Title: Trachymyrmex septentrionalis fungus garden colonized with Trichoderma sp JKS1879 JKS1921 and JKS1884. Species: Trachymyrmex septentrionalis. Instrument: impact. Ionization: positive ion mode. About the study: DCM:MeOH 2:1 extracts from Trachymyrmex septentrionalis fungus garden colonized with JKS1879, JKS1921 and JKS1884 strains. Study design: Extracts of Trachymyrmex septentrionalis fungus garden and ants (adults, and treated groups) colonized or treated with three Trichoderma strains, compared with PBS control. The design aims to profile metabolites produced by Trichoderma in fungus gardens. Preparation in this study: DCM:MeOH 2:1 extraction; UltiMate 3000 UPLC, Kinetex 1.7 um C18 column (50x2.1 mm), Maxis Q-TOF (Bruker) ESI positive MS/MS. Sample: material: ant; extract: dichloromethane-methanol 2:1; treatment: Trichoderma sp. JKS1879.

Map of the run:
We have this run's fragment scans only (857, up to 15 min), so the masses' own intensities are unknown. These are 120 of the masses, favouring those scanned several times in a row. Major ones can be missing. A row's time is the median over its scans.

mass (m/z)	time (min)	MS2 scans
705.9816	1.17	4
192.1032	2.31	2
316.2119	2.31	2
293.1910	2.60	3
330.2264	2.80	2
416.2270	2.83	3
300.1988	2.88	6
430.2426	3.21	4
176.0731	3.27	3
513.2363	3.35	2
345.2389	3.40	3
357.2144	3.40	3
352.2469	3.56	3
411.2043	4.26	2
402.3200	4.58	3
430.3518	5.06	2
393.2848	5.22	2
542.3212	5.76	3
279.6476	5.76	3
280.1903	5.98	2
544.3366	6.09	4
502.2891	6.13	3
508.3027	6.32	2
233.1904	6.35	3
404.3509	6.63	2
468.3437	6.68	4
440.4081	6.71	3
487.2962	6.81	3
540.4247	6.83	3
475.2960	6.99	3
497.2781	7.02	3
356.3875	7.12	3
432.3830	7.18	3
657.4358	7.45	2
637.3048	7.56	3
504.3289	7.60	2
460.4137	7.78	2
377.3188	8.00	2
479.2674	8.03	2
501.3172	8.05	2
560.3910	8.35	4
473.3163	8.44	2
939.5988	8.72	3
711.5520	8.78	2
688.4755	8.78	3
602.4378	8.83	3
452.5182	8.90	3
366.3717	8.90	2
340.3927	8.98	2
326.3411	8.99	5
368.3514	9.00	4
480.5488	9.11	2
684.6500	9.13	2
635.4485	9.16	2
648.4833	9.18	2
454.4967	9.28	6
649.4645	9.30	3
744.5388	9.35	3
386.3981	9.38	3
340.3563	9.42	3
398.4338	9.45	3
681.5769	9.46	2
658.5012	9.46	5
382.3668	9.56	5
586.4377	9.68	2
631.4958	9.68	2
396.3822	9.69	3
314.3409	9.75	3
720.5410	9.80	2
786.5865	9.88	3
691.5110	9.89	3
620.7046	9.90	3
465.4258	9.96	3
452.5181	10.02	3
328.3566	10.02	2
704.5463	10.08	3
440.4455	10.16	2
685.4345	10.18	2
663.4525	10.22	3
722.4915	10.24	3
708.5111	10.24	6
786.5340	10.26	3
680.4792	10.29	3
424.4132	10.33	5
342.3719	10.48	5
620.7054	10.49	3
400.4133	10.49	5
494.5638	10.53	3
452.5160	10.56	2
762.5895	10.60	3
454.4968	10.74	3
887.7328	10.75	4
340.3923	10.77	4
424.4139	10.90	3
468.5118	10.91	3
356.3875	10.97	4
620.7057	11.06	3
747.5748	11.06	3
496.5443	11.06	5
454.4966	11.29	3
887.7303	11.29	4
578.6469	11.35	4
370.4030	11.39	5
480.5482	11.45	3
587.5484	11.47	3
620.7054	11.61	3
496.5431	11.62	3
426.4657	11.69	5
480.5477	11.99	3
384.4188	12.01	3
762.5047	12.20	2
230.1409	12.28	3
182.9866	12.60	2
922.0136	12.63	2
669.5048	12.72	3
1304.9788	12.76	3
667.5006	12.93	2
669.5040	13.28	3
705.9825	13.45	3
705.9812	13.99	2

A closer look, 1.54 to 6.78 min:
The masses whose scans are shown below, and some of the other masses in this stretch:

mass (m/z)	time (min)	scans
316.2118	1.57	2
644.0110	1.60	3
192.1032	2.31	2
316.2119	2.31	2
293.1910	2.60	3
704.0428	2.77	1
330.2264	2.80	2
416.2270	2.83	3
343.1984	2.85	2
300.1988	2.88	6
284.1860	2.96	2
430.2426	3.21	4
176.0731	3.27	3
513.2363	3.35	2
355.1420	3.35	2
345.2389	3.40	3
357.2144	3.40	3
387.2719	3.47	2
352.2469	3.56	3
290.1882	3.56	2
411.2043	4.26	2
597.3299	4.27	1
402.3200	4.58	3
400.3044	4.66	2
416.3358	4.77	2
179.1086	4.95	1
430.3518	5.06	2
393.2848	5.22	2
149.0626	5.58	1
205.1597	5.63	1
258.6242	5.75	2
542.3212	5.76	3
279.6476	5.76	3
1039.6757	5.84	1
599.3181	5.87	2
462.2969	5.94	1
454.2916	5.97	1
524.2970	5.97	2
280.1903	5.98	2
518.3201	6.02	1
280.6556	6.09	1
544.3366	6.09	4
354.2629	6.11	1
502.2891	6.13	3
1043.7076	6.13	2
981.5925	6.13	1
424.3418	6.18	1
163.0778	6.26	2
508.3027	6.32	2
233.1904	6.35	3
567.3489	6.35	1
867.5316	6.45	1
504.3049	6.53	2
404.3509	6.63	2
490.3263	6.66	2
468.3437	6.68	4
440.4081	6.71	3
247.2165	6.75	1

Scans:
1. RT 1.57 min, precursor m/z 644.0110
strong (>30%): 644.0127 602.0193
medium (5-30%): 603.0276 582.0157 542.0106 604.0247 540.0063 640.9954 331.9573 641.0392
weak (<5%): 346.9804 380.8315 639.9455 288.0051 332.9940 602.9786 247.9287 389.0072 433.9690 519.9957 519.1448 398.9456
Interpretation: Tentative composition C24H15NNaO19+.
Assigned peaks:
644.0127 C24H15NNaO19+ precursor
602.0193 C23H15NaO18+•
582.0157 C23H13NNaO16+ (loss of CH2O3)
542.0106 C19H12NO18+ (loss of C5H3NaO)

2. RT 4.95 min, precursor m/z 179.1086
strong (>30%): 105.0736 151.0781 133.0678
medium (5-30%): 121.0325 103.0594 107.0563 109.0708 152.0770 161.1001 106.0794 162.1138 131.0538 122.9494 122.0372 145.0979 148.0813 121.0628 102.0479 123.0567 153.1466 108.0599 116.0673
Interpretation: Precursor loses H2O to 161.1001, C2H4 to 151.0781, C2H6O to 133.0678.

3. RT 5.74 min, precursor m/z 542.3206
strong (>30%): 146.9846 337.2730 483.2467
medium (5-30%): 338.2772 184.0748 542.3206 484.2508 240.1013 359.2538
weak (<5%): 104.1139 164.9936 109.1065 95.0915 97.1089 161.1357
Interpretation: Composition C26H50NNaO7P+; not identified further.
Assigned peaks:
542.3206 C26H50NNaO7P+ precursor
146.9846 C4H4O4P+

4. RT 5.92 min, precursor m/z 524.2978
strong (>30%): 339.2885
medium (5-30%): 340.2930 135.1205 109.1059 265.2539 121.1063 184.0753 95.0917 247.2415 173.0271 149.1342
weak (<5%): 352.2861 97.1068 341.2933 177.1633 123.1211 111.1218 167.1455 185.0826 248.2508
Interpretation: Composition C24H47NO9P+; not identified further. A better scan would help confirm this.

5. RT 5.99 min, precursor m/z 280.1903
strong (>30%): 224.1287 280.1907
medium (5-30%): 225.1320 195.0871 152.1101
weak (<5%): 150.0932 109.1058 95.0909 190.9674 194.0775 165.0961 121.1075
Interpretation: Precursor loses C4H8 to 224.1287. Tentative formulas, best first: C16H26NO3+ 0.38. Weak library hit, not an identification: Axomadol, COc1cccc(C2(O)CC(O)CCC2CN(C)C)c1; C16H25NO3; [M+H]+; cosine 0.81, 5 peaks.

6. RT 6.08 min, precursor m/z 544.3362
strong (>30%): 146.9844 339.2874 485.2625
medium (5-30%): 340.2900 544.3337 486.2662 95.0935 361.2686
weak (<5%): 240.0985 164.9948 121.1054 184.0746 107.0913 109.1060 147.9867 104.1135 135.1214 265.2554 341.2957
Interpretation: Ion C26H52NNaO7P+, likely [M+Na]+ of C26H52NO7P; structure open. Likely class: Glycerophospholipids.
Assigned peaks:
339.2874 C19H40NaO3+
146.9844 C4H4O4P+

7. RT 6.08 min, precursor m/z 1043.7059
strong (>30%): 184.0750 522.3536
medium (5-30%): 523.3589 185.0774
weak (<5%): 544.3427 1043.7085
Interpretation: Appears at about the same time as scan 6, and the two masses fit one molecule, C26H52NO7P, as [M+Na]+ there and [2M+H]+ here. So this ion is probably C52H105N2O14P2+.
Assigned peaks:
1043.7085 C52H105N2O14P2+ precursor
184.0750 C5H15NO4P+

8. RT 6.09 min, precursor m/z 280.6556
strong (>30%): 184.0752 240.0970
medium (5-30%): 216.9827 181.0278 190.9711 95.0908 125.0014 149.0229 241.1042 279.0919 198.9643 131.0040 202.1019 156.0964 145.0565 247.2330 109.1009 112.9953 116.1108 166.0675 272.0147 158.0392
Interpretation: Reads as inorganic or metal-containing ion. A better scan would help confirm this.

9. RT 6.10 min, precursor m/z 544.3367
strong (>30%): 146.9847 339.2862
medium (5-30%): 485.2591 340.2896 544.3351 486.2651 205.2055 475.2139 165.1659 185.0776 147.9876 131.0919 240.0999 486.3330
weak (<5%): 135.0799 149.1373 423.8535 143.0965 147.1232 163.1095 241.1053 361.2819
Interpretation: Ion C26H52NNaO7P+, likely [M+Na]+ of C26H52NO7P; structure open.
Assigned peaks:
544.3351 C26H52NNaO7P+ precursor
486.3330 C24H50NNaO5P+ (loss of C2H2O2)
339.2862 C19H40NaO3+
165.1659 C12H21+
163.1095 C9H16NaO+
146.9847 C4H4O4P+

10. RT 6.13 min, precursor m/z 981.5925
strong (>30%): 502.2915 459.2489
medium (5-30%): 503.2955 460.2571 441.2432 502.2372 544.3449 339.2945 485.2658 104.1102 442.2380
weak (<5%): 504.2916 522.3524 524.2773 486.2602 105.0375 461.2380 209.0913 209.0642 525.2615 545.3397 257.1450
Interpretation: Lipid LPE 18:1 (C23H46NO7P, [2M+Na]+); chains and positions are not fixed. This ion alone may not settle the call.

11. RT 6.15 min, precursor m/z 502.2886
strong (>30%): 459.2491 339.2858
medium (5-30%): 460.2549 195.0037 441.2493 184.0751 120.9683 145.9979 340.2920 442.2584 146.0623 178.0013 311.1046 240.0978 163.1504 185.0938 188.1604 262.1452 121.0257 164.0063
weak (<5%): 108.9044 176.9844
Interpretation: Elutes with scan 10, and together they fit one molecule, C23H46NO7P, as [2M+Na]+ there and [M+Na]+ here. Probably LPE 18:1, C23H46NO7P, as [M+Na]+.
Assigned peaks:
459.2491 C21H41NaO7P+ (loss of C2H5N)
262.1452 C15H20NO3+
195.0037 C3H9NaO6P+
145.9979 C2H6NNaO3P+
121.0257 C5H6NaO2+
120.9683 C2H2O4P+

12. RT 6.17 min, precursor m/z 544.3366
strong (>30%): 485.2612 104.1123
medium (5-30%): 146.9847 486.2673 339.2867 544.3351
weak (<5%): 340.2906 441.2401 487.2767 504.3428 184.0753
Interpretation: Composition C26H52NNaO7P+; not identified further.

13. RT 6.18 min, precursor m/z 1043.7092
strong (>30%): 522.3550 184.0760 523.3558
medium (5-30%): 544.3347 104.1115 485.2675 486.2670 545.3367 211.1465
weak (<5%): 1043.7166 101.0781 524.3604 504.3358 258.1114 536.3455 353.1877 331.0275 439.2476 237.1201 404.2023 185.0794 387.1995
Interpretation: Appears at about the same time as scan 6, and together they fit one molecule, C26H52NO7P, as [M+Na]+ there and [2M+H]+ here. So this ion is probably C52H105N2O14P2+.

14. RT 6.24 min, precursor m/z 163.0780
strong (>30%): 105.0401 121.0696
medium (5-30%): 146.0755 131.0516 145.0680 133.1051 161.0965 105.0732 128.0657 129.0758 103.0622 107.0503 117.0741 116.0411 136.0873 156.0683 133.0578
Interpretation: Precursor loses H2O to 145.0680, CH4O to 131.0516.

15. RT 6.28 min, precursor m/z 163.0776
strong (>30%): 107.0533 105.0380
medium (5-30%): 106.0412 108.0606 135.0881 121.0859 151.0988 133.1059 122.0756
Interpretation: Tentative formulas, best first: C7H15O2S+ 0.19.

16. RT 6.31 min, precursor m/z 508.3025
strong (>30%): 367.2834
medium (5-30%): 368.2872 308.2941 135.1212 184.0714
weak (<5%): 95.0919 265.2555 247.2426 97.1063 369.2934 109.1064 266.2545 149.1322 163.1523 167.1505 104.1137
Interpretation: Composition C24H47NO8P+; not identified further.
Assigned peaks:
367.2834 C22H39O4+ (loss of C2H8NO4P)
308.2941 C20H38NO+
265.2555 C18H33O+
247.2426 C18H31+

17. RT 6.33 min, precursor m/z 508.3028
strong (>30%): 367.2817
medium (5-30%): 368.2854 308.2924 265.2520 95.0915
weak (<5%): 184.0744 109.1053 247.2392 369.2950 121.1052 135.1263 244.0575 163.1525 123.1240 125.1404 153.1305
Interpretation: Tentative composition C24H47NO8P+. A better scan would help confirm this.

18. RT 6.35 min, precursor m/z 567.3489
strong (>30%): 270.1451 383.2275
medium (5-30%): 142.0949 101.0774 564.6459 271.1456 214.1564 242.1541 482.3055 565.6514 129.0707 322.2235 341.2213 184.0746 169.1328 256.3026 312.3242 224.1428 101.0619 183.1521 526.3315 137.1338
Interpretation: Small ions: 137.1338 C10H17+, 129.0707 C10H9+.

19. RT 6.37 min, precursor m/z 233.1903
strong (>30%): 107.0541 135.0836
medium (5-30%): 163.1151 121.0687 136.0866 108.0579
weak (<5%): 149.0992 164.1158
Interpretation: Tentative composition C16H25O+. This spectrum alone may not be enough to confirm it. Some main peaks are unassigned, so the spectrum may be mixed.

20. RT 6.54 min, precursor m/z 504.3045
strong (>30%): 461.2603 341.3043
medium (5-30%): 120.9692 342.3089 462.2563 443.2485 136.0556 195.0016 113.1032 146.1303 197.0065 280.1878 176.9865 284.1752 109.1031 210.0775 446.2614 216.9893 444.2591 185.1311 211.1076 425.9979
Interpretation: Composition C23H48NNaO7P+; not identified further. A better scan would help confirm this.

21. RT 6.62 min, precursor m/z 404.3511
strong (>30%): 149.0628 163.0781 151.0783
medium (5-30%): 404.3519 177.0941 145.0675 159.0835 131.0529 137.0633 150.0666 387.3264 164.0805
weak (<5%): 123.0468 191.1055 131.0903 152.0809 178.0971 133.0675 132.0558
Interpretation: Level 4: C26H46NO2+.
Assigned peaks:
404.3519 C26H46NO2+ precursor
387.3264 C26H43O2+ (loss of NH3)

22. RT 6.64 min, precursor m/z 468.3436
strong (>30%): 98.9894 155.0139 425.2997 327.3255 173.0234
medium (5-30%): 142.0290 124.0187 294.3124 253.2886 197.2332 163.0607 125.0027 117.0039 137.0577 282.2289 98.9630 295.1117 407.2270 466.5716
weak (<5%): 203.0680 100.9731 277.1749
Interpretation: Composition C23H51NO6P+; not identified further.

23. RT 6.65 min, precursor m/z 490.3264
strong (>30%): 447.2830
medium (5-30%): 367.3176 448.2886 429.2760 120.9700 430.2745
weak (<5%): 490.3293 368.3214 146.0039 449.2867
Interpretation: Composition C23H50NNaO6P+; not identified further. A better scan would help confirm this.

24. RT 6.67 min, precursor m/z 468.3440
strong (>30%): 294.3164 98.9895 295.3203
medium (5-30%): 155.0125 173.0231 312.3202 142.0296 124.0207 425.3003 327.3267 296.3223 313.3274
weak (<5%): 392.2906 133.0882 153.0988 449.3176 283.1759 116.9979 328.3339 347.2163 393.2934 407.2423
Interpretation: Probably LPE O-18:0, C23H50NO6P, as [M+H]+.

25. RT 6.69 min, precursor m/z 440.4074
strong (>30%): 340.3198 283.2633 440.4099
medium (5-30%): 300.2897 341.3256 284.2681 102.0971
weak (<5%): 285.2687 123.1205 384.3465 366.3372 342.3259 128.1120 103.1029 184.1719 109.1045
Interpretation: Composition C27H54NO3+; not identified further. A better scan would help confirm this.

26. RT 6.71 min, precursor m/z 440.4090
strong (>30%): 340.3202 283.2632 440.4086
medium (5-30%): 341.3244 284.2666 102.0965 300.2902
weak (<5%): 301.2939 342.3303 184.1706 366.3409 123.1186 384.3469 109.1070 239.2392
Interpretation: Ion C27H54NO3+, likely [M+H]+ of C27H53NO3; structure open.

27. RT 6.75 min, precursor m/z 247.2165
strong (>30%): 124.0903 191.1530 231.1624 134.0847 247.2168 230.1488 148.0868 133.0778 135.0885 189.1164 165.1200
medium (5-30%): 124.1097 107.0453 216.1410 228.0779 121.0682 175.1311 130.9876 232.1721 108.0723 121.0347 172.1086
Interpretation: Tentative composition C16H27N2+. A better scan would help confirm this.

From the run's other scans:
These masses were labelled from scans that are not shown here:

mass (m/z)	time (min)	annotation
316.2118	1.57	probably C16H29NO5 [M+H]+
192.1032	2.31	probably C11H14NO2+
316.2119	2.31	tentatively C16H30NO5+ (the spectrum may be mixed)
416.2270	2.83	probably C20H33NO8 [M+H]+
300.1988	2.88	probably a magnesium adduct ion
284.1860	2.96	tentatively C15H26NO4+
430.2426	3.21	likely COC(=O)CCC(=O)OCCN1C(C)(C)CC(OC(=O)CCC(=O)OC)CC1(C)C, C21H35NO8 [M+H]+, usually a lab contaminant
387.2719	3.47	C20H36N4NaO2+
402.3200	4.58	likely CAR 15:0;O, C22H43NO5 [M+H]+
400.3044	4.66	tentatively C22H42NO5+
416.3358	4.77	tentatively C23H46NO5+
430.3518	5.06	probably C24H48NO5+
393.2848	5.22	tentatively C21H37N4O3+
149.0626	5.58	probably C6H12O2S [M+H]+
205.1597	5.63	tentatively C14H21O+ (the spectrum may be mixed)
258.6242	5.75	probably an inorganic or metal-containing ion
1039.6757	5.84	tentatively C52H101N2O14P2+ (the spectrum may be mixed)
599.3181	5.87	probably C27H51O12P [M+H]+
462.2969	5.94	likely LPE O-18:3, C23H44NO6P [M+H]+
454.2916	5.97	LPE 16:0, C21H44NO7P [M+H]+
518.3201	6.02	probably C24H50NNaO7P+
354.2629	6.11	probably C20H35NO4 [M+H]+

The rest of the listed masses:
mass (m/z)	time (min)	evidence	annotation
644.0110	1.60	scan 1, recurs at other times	tentatively C24H15NNaO19+ (perhaps background, or a peak's tail)
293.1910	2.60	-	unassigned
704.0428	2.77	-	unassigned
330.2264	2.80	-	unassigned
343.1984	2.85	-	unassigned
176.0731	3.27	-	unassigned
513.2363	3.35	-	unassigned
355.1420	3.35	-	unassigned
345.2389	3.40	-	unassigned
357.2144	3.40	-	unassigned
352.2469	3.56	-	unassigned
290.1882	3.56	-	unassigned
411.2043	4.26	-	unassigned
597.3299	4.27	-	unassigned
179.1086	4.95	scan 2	unassigned
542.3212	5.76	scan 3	C26H50NNaO7P+
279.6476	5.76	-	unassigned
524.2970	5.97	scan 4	probably C24H47NO9P+
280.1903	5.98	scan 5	unassigned
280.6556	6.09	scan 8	probably an inorganic or metal-containing ion
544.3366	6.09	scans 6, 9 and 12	probably C26H52NO7P [M+Na]+
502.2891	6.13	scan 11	likely LPE 18:1, C23H46NO7P [M+Na]+
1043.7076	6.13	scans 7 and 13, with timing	probably [2M+H]+ of the molecule that gives 544.3366 (C26H52NO7P)
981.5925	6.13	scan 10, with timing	probably [2M+Na]+ of the molecule that gives 502.2891 (likely LPE 18:1)
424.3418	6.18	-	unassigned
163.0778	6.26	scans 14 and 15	unassigned
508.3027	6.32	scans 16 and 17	C24H47NO8P+
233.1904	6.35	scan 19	tentatively C16H25O+ (the spectrum may be mixed)
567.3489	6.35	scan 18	unassigned
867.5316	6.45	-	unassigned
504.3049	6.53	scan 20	probably C23H48NNaO7P+
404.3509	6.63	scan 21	C26H46NO2+
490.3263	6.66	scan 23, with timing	probably [M+Na]+ of the molecule that gives 468.3437 (likely LPE O-18:0)
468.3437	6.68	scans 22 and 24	likely LPE O-18:0, C23H50NO6P [M+H]+
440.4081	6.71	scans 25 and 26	probably C27H53NO3 [M+H]+
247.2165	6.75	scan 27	tentatively C16H27N2+

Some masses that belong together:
- At 6.09 min, 2 masses probably come from one molecule, C26H52NO7P: 544.3366 [M+Na]+ and 1043.7076 [2M+H]+.
- At 6.13 min, 2 masses probably come from one molecule, likely LPE 18:1 (C23H46NO7P): 502.2891 [M+Na]+ and 981.5925 [2M+Na]+.
- At 6.68 min, 2 masses probably come from one molecule, likely LPE O-18:0 (C23H50NO6P): 468.3437 [M+H]+ and 490.3263 [M+Na]+.